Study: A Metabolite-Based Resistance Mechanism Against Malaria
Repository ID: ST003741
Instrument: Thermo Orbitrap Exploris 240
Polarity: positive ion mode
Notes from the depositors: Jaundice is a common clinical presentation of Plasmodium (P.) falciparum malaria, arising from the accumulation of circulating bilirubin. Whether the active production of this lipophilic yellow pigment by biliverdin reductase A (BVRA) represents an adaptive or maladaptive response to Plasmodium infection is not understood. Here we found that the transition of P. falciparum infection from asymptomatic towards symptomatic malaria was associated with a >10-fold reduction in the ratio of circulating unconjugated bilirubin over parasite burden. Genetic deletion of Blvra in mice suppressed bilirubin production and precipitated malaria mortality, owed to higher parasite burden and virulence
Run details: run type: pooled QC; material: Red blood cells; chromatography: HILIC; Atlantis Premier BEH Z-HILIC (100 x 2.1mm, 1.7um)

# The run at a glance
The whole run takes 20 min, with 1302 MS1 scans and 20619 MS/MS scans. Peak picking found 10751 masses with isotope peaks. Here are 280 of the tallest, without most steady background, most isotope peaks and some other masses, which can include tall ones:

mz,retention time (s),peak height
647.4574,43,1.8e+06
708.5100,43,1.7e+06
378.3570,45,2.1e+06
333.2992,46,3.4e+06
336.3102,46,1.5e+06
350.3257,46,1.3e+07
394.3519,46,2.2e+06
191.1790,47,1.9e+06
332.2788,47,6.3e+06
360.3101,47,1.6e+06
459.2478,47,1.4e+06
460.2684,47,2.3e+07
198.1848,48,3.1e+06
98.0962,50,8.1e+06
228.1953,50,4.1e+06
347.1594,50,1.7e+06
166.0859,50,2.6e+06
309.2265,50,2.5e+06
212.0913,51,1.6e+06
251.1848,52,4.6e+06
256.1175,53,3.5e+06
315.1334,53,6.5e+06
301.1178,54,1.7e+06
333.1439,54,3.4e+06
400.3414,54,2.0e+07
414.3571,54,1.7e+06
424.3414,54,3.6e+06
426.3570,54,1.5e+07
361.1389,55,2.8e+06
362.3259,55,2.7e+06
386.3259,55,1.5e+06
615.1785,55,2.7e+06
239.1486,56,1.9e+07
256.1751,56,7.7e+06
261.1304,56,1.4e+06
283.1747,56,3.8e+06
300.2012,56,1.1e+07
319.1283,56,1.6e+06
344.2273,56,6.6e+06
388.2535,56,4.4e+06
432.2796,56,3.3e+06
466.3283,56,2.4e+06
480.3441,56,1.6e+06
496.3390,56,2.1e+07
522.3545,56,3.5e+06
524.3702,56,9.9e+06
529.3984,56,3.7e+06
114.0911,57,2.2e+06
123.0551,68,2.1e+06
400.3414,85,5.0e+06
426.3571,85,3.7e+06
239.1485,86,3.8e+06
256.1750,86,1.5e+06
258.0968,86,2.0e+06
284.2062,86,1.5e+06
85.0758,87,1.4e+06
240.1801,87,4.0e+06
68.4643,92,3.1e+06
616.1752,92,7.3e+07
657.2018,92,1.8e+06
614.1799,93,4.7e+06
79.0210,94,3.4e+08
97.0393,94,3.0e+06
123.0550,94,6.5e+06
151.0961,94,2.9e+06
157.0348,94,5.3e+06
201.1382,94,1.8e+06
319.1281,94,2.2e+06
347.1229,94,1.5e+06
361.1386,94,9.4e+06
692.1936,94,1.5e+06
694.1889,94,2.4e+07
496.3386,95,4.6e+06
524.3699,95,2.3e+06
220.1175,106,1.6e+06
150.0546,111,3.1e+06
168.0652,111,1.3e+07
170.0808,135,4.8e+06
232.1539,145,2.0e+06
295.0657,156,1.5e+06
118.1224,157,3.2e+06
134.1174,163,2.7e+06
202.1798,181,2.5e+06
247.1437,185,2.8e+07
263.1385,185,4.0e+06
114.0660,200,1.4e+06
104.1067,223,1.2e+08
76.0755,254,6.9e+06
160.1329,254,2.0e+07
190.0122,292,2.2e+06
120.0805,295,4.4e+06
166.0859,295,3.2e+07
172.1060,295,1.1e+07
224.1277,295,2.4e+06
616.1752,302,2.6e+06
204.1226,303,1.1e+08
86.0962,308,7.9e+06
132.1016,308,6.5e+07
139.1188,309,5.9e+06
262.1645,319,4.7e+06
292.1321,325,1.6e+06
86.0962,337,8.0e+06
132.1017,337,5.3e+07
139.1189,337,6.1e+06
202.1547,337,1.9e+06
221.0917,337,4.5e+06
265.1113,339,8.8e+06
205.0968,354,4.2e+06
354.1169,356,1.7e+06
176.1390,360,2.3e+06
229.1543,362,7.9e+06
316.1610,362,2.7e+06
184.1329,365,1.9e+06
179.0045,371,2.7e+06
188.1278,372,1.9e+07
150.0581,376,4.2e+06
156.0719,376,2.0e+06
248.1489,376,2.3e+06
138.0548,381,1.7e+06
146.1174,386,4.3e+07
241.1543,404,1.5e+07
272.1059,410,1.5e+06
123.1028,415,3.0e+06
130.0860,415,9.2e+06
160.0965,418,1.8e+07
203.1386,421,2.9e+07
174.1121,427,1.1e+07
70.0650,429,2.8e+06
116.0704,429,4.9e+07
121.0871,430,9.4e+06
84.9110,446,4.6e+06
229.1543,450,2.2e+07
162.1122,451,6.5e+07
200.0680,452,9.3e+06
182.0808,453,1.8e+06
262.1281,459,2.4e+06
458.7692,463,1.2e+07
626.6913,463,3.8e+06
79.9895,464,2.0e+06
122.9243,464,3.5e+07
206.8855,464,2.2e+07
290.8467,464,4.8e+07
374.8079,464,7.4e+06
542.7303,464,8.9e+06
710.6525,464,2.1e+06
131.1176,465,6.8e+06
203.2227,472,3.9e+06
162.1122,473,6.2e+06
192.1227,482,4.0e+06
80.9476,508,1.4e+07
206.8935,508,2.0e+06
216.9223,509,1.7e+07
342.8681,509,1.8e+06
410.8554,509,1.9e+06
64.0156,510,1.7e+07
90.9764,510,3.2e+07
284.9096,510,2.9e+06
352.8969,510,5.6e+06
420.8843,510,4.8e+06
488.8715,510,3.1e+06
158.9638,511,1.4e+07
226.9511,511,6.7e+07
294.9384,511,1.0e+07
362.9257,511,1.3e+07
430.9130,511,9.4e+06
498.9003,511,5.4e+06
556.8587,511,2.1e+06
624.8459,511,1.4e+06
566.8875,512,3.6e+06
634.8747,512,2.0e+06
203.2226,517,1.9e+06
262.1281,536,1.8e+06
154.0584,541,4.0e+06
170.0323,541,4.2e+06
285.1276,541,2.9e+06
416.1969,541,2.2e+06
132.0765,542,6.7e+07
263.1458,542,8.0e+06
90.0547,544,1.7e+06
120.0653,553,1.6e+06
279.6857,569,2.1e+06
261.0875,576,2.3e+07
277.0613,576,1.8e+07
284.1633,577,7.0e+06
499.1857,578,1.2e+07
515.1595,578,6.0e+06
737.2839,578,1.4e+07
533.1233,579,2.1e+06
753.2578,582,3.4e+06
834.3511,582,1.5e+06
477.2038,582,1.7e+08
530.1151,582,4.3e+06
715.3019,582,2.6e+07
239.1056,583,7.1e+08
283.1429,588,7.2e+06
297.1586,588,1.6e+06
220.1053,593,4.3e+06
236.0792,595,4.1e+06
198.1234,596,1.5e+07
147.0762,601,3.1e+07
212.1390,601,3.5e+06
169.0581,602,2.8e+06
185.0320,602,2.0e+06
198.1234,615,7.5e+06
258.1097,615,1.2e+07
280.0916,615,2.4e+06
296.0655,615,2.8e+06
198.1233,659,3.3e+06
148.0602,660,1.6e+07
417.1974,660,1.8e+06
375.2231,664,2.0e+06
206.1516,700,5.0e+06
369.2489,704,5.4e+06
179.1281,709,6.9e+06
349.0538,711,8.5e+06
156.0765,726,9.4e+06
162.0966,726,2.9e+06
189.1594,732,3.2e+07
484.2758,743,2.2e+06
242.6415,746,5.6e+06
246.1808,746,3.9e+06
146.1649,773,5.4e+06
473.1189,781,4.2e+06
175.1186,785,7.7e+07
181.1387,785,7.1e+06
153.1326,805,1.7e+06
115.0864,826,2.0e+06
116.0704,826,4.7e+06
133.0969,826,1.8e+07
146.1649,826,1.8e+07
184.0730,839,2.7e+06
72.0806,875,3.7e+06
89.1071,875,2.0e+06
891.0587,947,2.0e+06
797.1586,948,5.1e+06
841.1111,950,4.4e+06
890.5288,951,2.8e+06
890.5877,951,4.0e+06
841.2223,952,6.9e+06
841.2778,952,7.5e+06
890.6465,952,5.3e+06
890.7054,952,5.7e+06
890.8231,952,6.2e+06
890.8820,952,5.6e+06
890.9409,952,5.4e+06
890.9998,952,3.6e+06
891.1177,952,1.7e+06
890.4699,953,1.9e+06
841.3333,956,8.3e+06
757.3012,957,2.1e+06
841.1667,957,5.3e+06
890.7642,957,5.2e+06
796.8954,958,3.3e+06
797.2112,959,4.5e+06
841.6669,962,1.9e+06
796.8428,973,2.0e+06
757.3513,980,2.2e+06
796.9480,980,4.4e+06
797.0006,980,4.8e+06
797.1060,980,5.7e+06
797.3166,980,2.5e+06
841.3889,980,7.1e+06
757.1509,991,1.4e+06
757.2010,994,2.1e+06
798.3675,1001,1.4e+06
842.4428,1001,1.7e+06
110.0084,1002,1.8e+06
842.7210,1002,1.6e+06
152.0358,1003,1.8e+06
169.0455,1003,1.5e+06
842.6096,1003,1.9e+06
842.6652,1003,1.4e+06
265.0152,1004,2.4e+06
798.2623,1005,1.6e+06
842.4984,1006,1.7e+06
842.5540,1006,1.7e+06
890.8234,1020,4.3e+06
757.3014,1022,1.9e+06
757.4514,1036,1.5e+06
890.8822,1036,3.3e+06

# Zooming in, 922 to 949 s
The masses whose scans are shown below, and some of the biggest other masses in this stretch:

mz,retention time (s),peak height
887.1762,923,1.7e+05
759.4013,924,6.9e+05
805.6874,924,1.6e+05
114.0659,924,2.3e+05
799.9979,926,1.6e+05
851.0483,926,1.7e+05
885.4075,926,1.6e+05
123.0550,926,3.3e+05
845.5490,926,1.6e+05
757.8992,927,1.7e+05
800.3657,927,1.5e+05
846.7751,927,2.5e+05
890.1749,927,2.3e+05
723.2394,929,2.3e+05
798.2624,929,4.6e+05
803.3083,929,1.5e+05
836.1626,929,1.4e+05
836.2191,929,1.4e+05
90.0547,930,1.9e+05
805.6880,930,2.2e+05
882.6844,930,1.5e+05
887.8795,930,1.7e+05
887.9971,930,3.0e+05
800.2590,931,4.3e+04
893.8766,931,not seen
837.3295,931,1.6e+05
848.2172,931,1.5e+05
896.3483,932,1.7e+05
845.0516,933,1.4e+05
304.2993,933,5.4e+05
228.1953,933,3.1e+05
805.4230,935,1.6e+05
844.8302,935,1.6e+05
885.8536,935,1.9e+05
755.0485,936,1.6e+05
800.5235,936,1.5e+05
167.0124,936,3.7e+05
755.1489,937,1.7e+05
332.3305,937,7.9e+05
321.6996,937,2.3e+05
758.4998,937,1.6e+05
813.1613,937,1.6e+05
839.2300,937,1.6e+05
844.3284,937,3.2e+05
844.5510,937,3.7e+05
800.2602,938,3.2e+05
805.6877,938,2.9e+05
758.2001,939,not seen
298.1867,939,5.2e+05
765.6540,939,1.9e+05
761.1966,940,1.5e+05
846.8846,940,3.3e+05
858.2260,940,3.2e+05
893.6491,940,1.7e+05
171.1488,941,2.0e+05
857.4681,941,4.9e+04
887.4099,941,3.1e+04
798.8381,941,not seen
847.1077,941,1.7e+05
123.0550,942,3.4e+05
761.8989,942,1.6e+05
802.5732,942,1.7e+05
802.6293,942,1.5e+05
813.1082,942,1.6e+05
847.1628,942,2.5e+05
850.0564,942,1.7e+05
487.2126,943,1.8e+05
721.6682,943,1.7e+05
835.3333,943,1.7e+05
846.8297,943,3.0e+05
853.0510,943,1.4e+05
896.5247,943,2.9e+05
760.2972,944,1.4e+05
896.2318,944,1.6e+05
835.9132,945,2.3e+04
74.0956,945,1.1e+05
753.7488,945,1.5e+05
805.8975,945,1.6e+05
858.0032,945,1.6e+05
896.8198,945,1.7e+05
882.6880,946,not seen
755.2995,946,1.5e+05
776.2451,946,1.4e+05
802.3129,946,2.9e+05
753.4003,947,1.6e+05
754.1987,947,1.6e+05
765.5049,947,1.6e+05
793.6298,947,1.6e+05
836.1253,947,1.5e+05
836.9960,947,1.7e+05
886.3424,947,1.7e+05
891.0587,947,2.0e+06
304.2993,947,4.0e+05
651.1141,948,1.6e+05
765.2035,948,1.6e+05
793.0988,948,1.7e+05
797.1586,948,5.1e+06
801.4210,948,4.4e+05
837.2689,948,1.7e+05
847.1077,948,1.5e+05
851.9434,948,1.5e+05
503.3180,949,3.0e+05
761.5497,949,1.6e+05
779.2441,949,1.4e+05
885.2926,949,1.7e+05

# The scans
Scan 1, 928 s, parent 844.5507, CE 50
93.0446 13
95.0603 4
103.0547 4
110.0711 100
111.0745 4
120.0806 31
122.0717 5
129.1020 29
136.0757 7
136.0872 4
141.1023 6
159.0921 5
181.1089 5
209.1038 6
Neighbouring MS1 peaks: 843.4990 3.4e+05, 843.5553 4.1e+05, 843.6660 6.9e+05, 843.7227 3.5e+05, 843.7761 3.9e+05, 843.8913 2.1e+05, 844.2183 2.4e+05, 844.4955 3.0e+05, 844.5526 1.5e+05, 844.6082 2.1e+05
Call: Low-mass fragments fit 141.1023 C7H13N2O+, 136.0757 C8H10NO+, 129.1020 C6H13N2O+, 120.0806 C8H10N+, 110.0711 C5H8N3+, 93.0446 C5H5N2+. Possible markers: 120.0806 (phenylalanine immonium), 110.0711 (histidine immonium). Formula: undetermined. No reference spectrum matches. The spectrum may be mixed.

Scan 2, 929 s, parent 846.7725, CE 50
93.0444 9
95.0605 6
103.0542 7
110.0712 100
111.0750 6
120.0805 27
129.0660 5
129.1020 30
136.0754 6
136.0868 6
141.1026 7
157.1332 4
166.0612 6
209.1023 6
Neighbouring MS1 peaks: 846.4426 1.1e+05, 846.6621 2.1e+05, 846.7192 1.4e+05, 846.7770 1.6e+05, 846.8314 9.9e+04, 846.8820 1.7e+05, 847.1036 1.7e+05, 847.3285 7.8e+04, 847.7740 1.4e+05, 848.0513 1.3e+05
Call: Low-mass fragments fit 136.0868 C7H10N3+, 136.0754 C8H10NO+, 129.1020 C6H13N2O+, 129.0660 C5H9N2O2+, 120.0805 C8H10N+, 110.0712 C5H8N3+, 103.0542 C8H7+, 95.0605 C5H7N2+, 93.0444 C5H5N2+. Possible markers: 120.0805 (phenylalanine immonium), 110.0712 (histidine immonium). Formula: undetermined. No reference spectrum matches. The spectrum may be mixed.

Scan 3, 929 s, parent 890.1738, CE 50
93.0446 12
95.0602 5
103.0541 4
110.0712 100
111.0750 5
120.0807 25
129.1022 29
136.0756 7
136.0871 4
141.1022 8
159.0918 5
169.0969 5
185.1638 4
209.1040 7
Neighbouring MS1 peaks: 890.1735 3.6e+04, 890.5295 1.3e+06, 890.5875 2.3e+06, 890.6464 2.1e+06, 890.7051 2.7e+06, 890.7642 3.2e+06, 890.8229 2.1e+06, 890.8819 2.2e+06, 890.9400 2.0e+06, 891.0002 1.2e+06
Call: Low-mass fragments fit 169.0969 C8H13N2O2+, 141.1022 C7H13N2O+, 136.0756 C8H10NO+, 129.1022 C6H13N2O+, 120.0807 C8H10N+, 110.0712 C5H8N3+, 95.0602 C5H7N2+, 93.0446 C5H5N2+. Possible markers: 120.0807 (phenylalanine immonium), 110.0712 (histidine immonium). Formula: undetermined. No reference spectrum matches. The spectrum may be mixed.

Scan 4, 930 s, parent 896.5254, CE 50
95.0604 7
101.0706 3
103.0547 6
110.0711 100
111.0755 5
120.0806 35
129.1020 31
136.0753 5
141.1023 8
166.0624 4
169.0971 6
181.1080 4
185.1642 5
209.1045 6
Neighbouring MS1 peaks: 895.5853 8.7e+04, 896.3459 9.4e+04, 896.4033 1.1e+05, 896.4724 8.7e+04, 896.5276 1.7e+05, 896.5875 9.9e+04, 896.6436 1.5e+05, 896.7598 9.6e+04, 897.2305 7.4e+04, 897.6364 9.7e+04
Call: Low-mass fragments fit 169.0971 C8H13N2O2+, 141.1023 C7H13N2O+, 136.0753 C8H10NO+, 129.1020 C6H13N2O+, 120.0806 C8H10N+, 110.0711 C5H8N3+, 95.0604 C5H7N2+. Possible markers: 120.0806 (phenylalanine immonium), 110.0711 (histidine immonium). Formula: undetermined. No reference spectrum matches. The spectrum may be mixed.

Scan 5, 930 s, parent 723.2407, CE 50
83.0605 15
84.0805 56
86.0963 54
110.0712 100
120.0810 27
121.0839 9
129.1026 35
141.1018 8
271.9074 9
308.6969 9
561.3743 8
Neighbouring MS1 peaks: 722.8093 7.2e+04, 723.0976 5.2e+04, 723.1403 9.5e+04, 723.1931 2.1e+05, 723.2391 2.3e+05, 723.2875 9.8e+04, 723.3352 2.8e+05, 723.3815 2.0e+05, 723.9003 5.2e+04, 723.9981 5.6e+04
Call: Low-mass fragments fit 141.1018 C7H13N2O+, 120.0810 C8H10N+, 110.0712 C5H8N3+, 86.0963 C5H12N+, 84.0805 C5H10N+, 83.0605 C4H7N2+. Possible markers: 120.0810 (phenylalanine immonium), 110.0712 (histidine immonium), 86.0963 (leucine or isoleucine immonium). Formula: undetermined. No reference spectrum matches. The spectrum may be mixed.

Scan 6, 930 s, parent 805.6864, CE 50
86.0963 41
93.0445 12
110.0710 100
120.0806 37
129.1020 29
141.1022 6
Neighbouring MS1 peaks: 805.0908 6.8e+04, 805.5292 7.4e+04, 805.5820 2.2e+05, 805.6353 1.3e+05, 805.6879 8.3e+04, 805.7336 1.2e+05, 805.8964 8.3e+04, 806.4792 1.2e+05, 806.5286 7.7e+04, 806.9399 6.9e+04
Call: Low-mass fragments fit 141.1022 C7H13N2O+, 129.1020 C6H13N2O+, 120.0806 C8H10N+, 110.0710 C5H8N3+, 93.0445 C5H5N2+, 86.0963 C5H12N+. Possible markers: 120.0806 (phenylalanine immonium), 110.0710 (histidine immonium), 86.0963 (leucine or isoleucine immonium). Formula: undetermined. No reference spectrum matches. The spectrum may be mixed.

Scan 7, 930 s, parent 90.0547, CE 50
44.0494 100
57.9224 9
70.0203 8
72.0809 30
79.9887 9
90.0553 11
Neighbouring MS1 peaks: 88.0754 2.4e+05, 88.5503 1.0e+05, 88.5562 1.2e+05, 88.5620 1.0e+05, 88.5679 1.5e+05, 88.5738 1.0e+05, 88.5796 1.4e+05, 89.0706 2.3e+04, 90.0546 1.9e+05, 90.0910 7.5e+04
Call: Ion C3H8NO2+, likely [M+H]+ of C3H7NO2; structure open.
Chance of each structure for C3H7NO2 [M+H]+: Sarcosine, CNCC(=O)O: 0.34 | something else: 0.66
Peak assignments: 44.0494 C2H6N+ loss of CH2O2 | 90.0553 C3H8NO2+ (precursor)

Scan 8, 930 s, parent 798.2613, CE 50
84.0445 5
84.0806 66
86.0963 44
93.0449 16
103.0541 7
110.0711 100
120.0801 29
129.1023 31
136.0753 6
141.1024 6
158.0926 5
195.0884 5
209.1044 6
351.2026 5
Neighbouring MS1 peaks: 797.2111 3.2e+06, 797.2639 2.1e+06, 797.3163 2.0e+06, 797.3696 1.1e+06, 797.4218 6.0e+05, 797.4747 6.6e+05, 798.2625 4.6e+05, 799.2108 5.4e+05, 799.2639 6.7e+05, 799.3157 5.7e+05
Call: Low-mass fragments fit 141.1024 C7H13N2O+, 136.0753 C8H10NO+, 129.1023 C6H13N2O+, 110.0711 C5H8N3+, 103.0541 C8H7+, 93.0449 C5H5N2+, 86.0963 C5H12N+, 84.0806 C5H10N+, 84.0445 C4H6NO+. Possible markers: 110.0711 (histidine immonium), 86.0963 (leucine or isoleucine immonium), 84.0806 (lysine or pipecolate immonium). Formula: undetermined. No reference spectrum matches. The spectrum may be mixed.

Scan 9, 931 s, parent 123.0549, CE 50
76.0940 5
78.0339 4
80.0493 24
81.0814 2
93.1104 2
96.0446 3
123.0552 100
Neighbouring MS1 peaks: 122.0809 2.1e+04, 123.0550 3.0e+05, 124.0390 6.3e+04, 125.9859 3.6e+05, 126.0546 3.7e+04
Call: [M+H]+ of C6H6N2O; best candidate, uncertain: Nicotinamide, NC(=O)c1cccnc1. Class: Pyridines and derivatives.
Chance of each structure for C6H6N2O [M+H]+: Nicotinamide, NC(=O)c1cccnc1: 0.69 | something else: 0.31
Peak assignments: 78.0339 C5H4N+ loss of CH3NO | 80.0493 C5H6N+ loss of HNCO | 96.0446 C5H6NO+ loss of HCN | 123.0552 C6H7N2O+ (precursor)

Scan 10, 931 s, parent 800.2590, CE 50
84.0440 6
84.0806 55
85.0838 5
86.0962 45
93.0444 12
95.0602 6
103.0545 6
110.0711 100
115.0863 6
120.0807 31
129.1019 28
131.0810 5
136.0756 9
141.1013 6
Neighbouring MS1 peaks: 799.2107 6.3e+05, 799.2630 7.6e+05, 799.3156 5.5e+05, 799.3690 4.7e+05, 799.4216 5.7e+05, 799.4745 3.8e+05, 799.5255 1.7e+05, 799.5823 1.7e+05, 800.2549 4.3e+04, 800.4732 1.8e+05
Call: Low-mass fragments fit 136.0756 C8H10NO+, 131.0810 C5H11N2O2+, 129.1019 C6H13N2O+, 120.0807 C8H10N+, 115.0863 C5H11N2O+, 110.0711 C5H8N3+, 103.0545 C8H7+, 95.0602 C5H7N2+, 93.0444 C5H5N2+, 86.0962 C5H12N+, 84.0806 C5H10N+, 84.0440 C4H6NO+. Possible markers: 120.0807 (phenylalanine immonium), 110.0711 (histidine immonium), 86.0962 (leucine or isoleucine immonium). Formula: undetermined. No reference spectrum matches. The spectrum may be mixed.

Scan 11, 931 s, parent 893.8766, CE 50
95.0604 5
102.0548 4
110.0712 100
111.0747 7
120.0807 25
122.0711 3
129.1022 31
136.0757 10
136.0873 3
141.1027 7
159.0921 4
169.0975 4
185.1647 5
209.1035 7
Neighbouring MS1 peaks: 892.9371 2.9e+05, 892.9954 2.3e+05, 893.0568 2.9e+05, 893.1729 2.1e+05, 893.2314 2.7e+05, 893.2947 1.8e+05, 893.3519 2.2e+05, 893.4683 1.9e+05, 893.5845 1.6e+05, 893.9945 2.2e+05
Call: Low-mass fragments fit 136.0757 C8H10NO+, 129.1022 C6H13N2O+, 120.0807 C8H10N+, 110.0712 C5H8N3+. Possible markers: 120.0807 (phenylalanine immonium), 110.0712 (histidine immonium). Formula: undetermined. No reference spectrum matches.

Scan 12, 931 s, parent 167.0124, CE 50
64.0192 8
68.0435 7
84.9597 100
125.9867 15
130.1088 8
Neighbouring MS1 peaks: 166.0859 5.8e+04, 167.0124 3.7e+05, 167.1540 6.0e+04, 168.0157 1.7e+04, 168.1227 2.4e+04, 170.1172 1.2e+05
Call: Likely inorganic or metal-containing ion.

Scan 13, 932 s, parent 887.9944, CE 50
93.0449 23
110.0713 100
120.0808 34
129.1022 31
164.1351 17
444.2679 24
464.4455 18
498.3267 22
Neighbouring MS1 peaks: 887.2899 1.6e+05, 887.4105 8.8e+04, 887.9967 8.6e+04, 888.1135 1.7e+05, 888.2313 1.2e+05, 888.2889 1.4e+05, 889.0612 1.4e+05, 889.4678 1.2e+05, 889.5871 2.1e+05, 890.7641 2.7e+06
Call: Low-mass fragments fit 129.1022 C6H13N2O+, 120.0808 C8H10N+, 110.0713 C5H8N3+, 93.0449 C5H5N2+. Possible markers: 120.0808 (phenylalanine immonium), 110.0713 (histidine immonium). Formula: undetermined. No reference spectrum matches. The spectrum may be mixed.

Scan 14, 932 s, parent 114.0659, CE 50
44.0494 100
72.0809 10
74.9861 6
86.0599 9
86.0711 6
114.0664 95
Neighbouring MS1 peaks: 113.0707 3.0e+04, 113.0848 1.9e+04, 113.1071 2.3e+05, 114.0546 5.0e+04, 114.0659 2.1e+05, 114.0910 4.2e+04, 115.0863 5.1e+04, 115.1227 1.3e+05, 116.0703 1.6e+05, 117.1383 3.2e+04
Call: [M+H]+ of C4H7N3O, probably Creatinine, CN1CC(=O)NC1=N. Class: Carboxylic acids and derivatives.
Chance of each structure for C4H7N3O [M+H]+: Creatinine, CN1CC(=O)NC1=N: 0.87 | something else: 0.13
Peak assignments: 44.0494 C2H6N+ loss of C2H2N2O | 86.0711 C3H8N3+ loss of CO | 114.0664 C4H8N3O+ (precursor)

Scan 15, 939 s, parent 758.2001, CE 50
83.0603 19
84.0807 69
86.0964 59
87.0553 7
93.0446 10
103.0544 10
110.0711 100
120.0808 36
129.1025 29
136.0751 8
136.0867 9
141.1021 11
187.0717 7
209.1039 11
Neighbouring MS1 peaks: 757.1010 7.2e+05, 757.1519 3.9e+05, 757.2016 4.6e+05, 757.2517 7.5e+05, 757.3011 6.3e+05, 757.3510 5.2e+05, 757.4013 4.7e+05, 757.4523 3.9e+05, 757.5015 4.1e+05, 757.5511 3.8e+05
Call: Low-mass fragments fit 141.1021 C7H13N2O+, 136.0867 C7H10N3+, 136.0751 C8H10NO+, 129.1025 C6H13N2O+, 120.0808 C8H10N+, 110.0711 C5H8N3+, 103.0544 C8H7+, 93.0446 C5H5N2+, 87.0553 C3H7N2O+, 86.0964 C5H12N+, 84.0807 C5H10N+, 83.0603 C4H7N2+. Possible markers: 120.0808 (phenylalanine immonium), 110.0711 (histidine immonium), 86.0964 (leucine or isoleucine immonium). Formula: undetermined. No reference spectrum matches.

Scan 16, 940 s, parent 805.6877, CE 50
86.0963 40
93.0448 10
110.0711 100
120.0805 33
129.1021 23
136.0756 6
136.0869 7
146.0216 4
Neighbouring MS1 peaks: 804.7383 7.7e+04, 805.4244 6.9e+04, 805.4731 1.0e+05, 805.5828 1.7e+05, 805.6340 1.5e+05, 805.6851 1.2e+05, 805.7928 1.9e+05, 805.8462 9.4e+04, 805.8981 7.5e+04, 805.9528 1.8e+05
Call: Low-mass fragments fit 136.0869 C7H10N3+, 136.0756 C8H10NO+, 129.1021 C6H13N2O+, 120.0805 C8H10N+, 110.0711 C5H8N3+, 93.0448 C5H5N2+, 86.0963 C5H12N+. Possible markers: 120.0805 (phenylalanine immonium), 110.0711 (histidine immonium), 86.0963 (leucine or isoleucine immonium). Formula: undetermined. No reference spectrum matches. The spectrum may be mixed.

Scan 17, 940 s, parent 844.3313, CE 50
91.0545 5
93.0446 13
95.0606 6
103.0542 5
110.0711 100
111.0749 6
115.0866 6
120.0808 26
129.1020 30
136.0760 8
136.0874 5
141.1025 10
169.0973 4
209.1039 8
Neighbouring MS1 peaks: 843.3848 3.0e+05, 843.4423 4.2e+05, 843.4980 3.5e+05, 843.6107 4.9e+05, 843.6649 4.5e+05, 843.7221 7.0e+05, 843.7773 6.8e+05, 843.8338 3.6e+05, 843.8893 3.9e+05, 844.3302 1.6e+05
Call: Low-mass fragments fit 141.1025 C7H13N2O+, 136.0760 C8H10NO+, 129.1020 C6H13N2O+, 120.0808 C8H10N+, 115.0866 C5H11N2O+, 110.0711 C5H8N3+, 103.0542 C8H7+, 95.0606 C5H7N2+, 93.0446 C5H5N2+. Possible markers: 120.0808 (phenylalanine immonium), 110.0711 (histidine immonium). Formula: undetermined. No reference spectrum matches. The spectrum may be mixed.

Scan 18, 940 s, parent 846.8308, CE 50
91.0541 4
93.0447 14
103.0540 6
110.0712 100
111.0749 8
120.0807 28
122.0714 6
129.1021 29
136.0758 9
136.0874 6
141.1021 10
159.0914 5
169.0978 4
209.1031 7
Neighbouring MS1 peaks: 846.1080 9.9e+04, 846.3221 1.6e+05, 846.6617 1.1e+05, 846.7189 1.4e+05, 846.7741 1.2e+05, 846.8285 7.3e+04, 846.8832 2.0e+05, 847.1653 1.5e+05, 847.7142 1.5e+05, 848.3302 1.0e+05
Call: Low-mass fragments fit 159.0914 C10H11N2+, 141.1021 C7H13N2O+, 136.0758 C8H10NO+, 129.1021 C6H13N2O+, 122.0714 C6H8N3+, 120.0807 C8H10N+, 110.0712 C5H8N3+, 103.0540 C8H7+, 93.0447 C5H5N2+. Possible markers: 120.0807 (phenylalanine immonium), 110.0712 (histidine immonium). Formula: undetermined. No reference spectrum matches. The spectrum may be mixed.

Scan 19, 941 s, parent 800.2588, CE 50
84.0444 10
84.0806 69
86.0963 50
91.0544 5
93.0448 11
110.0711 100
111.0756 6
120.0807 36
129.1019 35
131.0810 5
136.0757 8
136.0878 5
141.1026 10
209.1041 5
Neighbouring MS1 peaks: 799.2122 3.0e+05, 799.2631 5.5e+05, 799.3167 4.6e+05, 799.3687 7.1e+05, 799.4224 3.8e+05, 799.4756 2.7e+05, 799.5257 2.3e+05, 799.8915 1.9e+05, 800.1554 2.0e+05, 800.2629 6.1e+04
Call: Low-mass fragments fit 141.1026 C7H13N2O+, 136.0757 C8H10NO+, 131.0810 C5H11N2O2+, 129.1019 C6H13N2O+, 120.0807 C8H10N+, 110.0711 C5H8N3+, 93.0448 C5H5N2+, 86.0963 C5H12N+, 84.0806 C5H10N+, 84.0444 C4H6NO+. Possible markers: 120.0807 (phenylalanine immonium), 110.0711 (histidine immonium), 86.0963 (leucine or isoleucine immonium). Formula: undetermined. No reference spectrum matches. The spectrum may be mixed.

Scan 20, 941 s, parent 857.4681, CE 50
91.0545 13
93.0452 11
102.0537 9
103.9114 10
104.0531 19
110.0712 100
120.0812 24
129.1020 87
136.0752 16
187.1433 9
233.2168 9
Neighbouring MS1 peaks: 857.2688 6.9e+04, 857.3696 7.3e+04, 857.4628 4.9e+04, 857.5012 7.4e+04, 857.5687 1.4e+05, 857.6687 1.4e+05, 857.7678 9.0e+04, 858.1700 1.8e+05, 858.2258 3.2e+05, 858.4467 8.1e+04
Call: Low-mass fragments fit 136.0752 C8H10NO+, 129.1020 C6H13N2O+, 110.0712 C5H8N3+, 91.0545 C7H7+. Possible markers: 136.0752 (tyrosine immonium), 110.0712 (histidine immonium). Formula: undetermined. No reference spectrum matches. The spectrum may be mixed.

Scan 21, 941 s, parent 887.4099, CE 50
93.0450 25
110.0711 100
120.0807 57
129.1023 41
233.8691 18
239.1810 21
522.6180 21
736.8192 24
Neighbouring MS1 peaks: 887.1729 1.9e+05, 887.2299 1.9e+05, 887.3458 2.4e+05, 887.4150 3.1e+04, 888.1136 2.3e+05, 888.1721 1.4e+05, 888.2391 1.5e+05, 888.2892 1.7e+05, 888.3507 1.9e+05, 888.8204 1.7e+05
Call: Low-mass fragments fit 129.1023 C6H13N2O+, 120.0807 C8H10N+, 110.0711 C5H8N3+, 93.0450 C5H5N2+. Possible markers: 120.0807 (phenylalanine immonium), 110.0711 (histidine immonium). Formula: undetermined. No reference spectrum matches. The spectrum may be mixed.

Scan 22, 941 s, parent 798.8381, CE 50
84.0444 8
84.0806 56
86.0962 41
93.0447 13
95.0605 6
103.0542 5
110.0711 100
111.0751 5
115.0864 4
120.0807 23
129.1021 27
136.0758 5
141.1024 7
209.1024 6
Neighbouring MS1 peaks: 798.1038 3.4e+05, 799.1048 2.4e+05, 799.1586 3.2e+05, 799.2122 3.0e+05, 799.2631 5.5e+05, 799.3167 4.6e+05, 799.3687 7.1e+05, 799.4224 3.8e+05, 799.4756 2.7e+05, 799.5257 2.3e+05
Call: Low-mass fragments fit 141.1024 C7H13N2O+, 136.0758 C8H10NO+, 129.1021 C6H13N2O+, 120.0807 C8H10N+, 110.0711 C5H8N3+, 103.0542 C8H7+, 95.0605 C5H7N2+, 93.0447 C5H5N2+, 86.0962 C5H12N+, 84.0806 C5H10N+, 84.0444 C4H6NO+. Possible markers: 120.0807 (phenylalanine immonium), 110.0711 (histidine immonium), 86.0962 (leucine or isoleucine immonium). Formula: undetermined. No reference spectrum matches.

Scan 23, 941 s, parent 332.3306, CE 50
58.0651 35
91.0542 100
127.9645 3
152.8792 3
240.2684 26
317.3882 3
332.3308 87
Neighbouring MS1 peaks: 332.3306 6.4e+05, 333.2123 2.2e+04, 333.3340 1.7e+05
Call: [M]+ of C23H42N: Benzyl-dimethyl-tetradecylammonium, CCCCCCCCCCCCCC[N+](C)(C)Cc1ccccc1, or an isomer much like it. Class: Benzene and substituted derivatives.
Peak assignments: 58.0651 C3H8N+ | 91.0542 C7H7+ | 240.2684 C16H34N+ loss of C7H8 | 332.3308 C23H42N+ (precursor)

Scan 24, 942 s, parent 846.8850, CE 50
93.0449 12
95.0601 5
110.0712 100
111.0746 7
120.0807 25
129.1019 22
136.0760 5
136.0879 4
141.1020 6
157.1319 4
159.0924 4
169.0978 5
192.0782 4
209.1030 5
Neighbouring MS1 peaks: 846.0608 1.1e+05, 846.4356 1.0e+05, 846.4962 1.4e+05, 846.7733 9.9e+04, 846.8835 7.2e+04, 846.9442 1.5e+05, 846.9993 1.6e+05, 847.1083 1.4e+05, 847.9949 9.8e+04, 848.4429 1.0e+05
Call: Low-mass fragments fit 141.1020 C7H13N2O+, 129.1019 C6H13N2O+, 120.0807 C8H10N+, 110.0712 C5H8N3+, 93.0449 C5H5N2+. Possible markers: 120.0807 (phenylalanine immonium), 110.0712 (histidine immonium). Formula: undetermined. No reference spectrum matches. The spectrum may be mixed.

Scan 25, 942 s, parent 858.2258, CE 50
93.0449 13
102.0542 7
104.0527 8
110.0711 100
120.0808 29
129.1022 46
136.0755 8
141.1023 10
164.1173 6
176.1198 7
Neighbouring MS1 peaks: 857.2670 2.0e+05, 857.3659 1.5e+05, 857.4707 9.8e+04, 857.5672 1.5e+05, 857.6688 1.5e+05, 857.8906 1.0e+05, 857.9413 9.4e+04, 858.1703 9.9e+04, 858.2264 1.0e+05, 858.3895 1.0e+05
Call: Low-mass fragments fit 141.1023 C7H13N2O+, 136.0755 C8H10NO+, 129.1022 C6H13N2O+, 120.0808 C8H10N+, 110.0711 C5H8N3+, 93.0449 C5H5N2+. Possible markers: 120.0808 (phenylalanine immonium), 110.0711 (histidine immonium). Formula: undetermined. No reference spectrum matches. The spectrum may be mixed.

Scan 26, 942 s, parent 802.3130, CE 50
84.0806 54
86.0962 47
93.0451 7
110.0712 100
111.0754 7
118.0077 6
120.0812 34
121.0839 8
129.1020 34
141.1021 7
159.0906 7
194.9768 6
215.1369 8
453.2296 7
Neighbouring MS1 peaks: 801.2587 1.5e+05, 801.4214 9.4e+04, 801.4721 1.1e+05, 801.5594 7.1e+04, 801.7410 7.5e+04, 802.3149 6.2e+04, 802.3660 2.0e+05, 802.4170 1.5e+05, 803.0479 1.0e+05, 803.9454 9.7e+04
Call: Low-mass fragments fit 141.1021 C7H13N2O+, 129.1020 C6H13N2O+, 110.0712 C5H8N3+, 86.0962 C5H12N+, 84.0806 C5H10N+. Possible markers: 110.0712 (histidine immonium), 86.0962 (leucine or isoleucine immonium), 84.0806 (lysine or pipecolate immonium). Formula: undetermined. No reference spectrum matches. The spectrum may be mixed.

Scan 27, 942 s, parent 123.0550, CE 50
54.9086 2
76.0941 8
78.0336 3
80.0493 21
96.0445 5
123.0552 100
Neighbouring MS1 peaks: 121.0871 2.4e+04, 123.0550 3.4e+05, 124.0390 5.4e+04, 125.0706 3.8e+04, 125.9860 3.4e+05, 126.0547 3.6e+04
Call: Ion C6H7N2O+, likely [M+H]+ of C6H6N2O; structure open.
Chance of each structure for C6H6N2O [M+H]+: Nicotinamide, NC(=O)c1cccnc1: 0.49 | Isonicotinamide, NC(=O)c1ccncc1: 0.15 | something else: 0.36
Peak assignments: 78.0336 C5H4N+ loss of CH3NO | 80.0493 C5H6N+ loss of HNCO | 96.0445 C5H6NO+ loss of HCN | 123.0552 C6H7N2O+ (precursor)

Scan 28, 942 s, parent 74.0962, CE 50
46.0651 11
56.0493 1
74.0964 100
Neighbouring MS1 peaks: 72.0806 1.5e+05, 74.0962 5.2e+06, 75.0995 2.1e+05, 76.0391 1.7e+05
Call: Ion formula C4H12N+; adduct and structure open. Class: Organonitrogen compounds.
Peak assignments: 46.0651 C2H8N+ loss of C2H4 | 74.0964 C4H12N+ (precursor)

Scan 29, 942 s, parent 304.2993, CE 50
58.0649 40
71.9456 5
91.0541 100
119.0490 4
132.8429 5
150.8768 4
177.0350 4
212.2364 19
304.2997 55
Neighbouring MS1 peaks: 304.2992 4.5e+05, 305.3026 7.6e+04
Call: [M]+ of C21H38N: Benzododecinium, CCCCCCCCCCCC[N+](C)(C)Cc1ccccc1, or an isomer much like it. Class: Benzene and substituted derivatives.
Peak assignments: 58.0649 C3H8N+ | 91.0541 C7H7+ | 212.2364 C14H30N+ loss of C7H8 | 304.2997 C21H38N+ (precursor)

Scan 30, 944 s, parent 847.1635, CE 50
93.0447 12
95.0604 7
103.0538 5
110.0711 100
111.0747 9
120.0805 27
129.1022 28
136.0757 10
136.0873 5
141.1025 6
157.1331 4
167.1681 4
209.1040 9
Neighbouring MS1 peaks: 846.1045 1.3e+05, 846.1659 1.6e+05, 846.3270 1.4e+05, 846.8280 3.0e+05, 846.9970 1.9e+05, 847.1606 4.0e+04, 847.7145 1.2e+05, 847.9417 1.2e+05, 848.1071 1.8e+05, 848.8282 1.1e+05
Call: Low-mass fragments fit 141.1025 C7H13N2O+, 136.0757 C8H10NO+, 129.1022 C6H13N2O+, 120.0805 C8H10N+, 110.0711 C5H8N3+, 95.0604 C5H7N2+, 93.0447 C5H5N2+. Possible markers: 120.0805 (phenylalanine immonium), 110.0711 (histidine immonium). Formula: undetermined. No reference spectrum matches. The spectrum may be mixed.

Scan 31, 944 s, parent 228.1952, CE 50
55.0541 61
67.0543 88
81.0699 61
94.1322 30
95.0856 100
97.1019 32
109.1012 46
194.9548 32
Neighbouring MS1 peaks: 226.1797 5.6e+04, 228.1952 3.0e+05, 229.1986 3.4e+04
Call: Ion formula C13H26NO2+; adduct and structure open.
Peak assignments: 55.0541 C4H7+ | 67.0543 C5H7+ | 81.0699 C6H9+ | 95.0856 C7H11+ | 97.1019 C7H13+ | 109.1012 C8H13+

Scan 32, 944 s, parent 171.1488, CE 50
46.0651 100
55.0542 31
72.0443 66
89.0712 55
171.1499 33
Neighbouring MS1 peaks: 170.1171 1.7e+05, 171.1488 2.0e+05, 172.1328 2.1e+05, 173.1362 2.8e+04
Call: Ion C9H19N2O+, likely [M+H]+ of C9H18N2O; structure open. Class: Organic carbonic acids and derivatives.
Chance of each structure for C9H18N2O [M+H]+: 3-Cyclohexyl-1,1-dimethylurea, CN(C)C(=O)NC1CCCCC1: 0.31 | something else: 0.69
Peak assignments: 46.0651 C2H8N+ | 55.0542 C4H7+ | 72.0443 C3H6NO+ loss of C6H13N | 89.0712 C3H9N2O+ loss of C6H10 | 171.1499 C9H19N2O+ (precursor)

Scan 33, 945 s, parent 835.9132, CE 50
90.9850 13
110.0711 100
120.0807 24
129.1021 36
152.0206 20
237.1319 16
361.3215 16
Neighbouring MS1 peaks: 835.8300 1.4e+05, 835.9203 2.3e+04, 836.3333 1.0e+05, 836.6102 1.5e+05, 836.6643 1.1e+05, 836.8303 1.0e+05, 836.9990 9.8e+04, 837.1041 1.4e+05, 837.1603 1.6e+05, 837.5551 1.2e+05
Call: Low-mass fragments fit 129.1021 C6H13N2O+, 120.0807 C8H10N+, 110.0711 C5H8N3+. Possible markers: 120.0807 (phenylalanine immonium), 110.0711 (histidine immonium). Formula: undetermined. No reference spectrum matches. The spectrum may be mixed.

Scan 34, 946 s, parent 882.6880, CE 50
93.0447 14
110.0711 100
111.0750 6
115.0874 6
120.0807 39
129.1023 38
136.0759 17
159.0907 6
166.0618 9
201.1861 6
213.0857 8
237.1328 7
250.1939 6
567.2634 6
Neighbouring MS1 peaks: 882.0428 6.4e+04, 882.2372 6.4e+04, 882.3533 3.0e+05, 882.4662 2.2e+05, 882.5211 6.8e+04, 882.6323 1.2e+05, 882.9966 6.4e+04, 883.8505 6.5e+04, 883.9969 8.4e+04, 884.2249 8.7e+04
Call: Low-mass fragments fit 136.0759 C8H10NO+, 129.1023 C6H13N2O+, 120.0807 C8H10N+, 110.0711 C5H8N3+, 93.0447 C5H5N2+. Possible markers: 136.0759 (tyrosine immonium), 120.0807 (phenylalanine immonium), 110.0711 (histidine immonium). Formula: undetermined. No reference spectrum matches.

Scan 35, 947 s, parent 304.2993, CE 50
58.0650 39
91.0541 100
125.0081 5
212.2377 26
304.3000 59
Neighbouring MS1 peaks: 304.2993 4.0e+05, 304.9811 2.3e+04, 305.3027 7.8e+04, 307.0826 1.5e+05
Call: [M]+ of C21H38N: Benzododecinium, CCCCCCCCCCCC[N+](C)(C)Cc1ccccc1, or an isomer much like it. Class: Benzene and substituted derivatives.
Peak assignments: 58.0650 C3H8N+ | 91.0541 C7H7+ | 212.2377 C14H30N+ loss of C7H8 | 304.3000 C21H38N+ (precursor)

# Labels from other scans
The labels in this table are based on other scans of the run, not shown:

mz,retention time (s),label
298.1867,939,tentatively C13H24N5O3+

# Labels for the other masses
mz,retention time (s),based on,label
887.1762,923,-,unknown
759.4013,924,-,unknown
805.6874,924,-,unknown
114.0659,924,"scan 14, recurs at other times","likely Creatinine, C4H7N3O [M+H]+ (perhaps background, or a peak's tail)"
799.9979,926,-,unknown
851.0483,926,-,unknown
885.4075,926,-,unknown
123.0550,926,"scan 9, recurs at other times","tentatively Nicotinamide, C6H6N2O [M+H]+ (perhaps background, or a peak's tail)"
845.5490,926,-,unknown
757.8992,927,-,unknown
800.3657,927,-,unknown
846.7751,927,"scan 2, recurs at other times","unknown (perhaps background, or a peak's tail)"
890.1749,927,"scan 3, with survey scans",probably an isotope peak of 888.1741
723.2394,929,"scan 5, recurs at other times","unknown (perhaps background, or a peak's tail)"
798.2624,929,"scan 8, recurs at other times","unknown (perhaps background, or a peak's tail)"
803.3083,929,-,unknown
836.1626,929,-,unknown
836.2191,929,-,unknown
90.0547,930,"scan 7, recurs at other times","probably C3H7NO2 [M+H]+ (perhaps background, or a peak's tail)"
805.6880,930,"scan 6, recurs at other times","unknown (perhaps background, or a peak's tail)"
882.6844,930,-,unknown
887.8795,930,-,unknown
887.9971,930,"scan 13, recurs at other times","unknown (perhaps background, or a peak's tail)"
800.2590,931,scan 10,unknown
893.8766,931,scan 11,unknown
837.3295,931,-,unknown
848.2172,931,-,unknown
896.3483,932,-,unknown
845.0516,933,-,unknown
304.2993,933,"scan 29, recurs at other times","Benzododecinium or an isomer, C21H38N [M]+, usually a lab contaminant (perhaps background, or a peak's tail)"
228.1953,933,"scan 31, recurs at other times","C13H26NO2+ (perhaps background, or a peak's tail)"
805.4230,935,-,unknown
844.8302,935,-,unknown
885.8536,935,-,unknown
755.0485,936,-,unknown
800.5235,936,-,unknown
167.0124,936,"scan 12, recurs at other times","probably an inorganic or metal-containing ion (perhaps background, or a peak's tail)"
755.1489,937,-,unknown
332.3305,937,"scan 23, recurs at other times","Benzyl-dimethyl-tetradecylammonium or an isomer, C23H42N [M]+, usually a lab contaminant (perhaps background, or a peak's tail)"
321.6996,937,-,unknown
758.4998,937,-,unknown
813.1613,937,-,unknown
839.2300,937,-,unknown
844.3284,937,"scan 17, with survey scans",probably an isotope peak of 843.9994
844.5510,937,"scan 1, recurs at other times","unknown (perhaps background, or a peak's tail)"
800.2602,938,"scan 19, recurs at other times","unknown (perhaps background, or a peak's tail)"
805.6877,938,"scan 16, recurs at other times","unknown (perhaps background, or a peak's tail)"
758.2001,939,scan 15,unknown
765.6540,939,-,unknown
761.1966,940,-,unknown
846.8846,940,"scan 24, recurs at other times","unknown (perhaps background, or a peak's tail)"
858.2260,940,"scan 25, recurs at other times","unknown (perhaps background, or a peak's tail)"
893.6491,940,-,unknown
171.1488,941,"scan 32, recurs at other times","probably C9H18N2O [M+H]+ (perhaps background, or a peak's tail)"
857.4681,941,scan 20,unknown
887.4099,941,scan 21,unknown
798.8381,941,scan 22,unknown
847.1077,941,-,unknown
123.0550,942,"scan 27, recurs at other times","probably C6H6N2O [M+H]+ (perhaps background, or a peak's tail)"
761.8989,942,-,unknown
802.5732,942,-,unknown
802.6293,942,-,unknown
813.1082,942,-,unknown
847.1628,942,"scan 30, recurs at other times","unknown (perhaps background, or a peak's tail)"
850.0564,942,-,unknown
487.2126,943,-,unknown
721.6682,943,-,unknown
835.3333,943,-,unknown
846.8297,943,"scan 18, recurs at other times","unknown (perhaps background, or a peak's tail)"
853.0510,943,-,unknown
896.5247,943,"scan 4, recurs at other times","unknown (perhaps background, or a peak's tail)"
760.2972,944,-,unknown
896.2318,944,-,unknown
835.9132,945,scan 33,unknown
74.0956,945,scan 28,C4H12N+
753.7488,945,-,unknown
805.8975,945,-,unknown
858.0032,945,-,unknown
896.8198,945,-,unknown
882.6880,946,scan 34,unknown
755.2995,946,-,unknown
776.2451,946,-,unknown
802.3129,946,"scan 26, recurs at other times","unknown (perhaps background, or a peak's tail)"
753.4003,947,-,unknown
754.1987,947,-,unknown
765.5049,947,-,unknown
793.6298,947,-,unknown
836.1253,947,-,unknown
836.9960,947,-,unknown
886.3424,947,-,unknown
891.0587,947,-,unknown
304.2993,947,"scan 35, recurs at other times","Benzododecinium or an isomer, C21H38N [M]+, usually a lab contaminant (perhaps background, or a peak's tail)"
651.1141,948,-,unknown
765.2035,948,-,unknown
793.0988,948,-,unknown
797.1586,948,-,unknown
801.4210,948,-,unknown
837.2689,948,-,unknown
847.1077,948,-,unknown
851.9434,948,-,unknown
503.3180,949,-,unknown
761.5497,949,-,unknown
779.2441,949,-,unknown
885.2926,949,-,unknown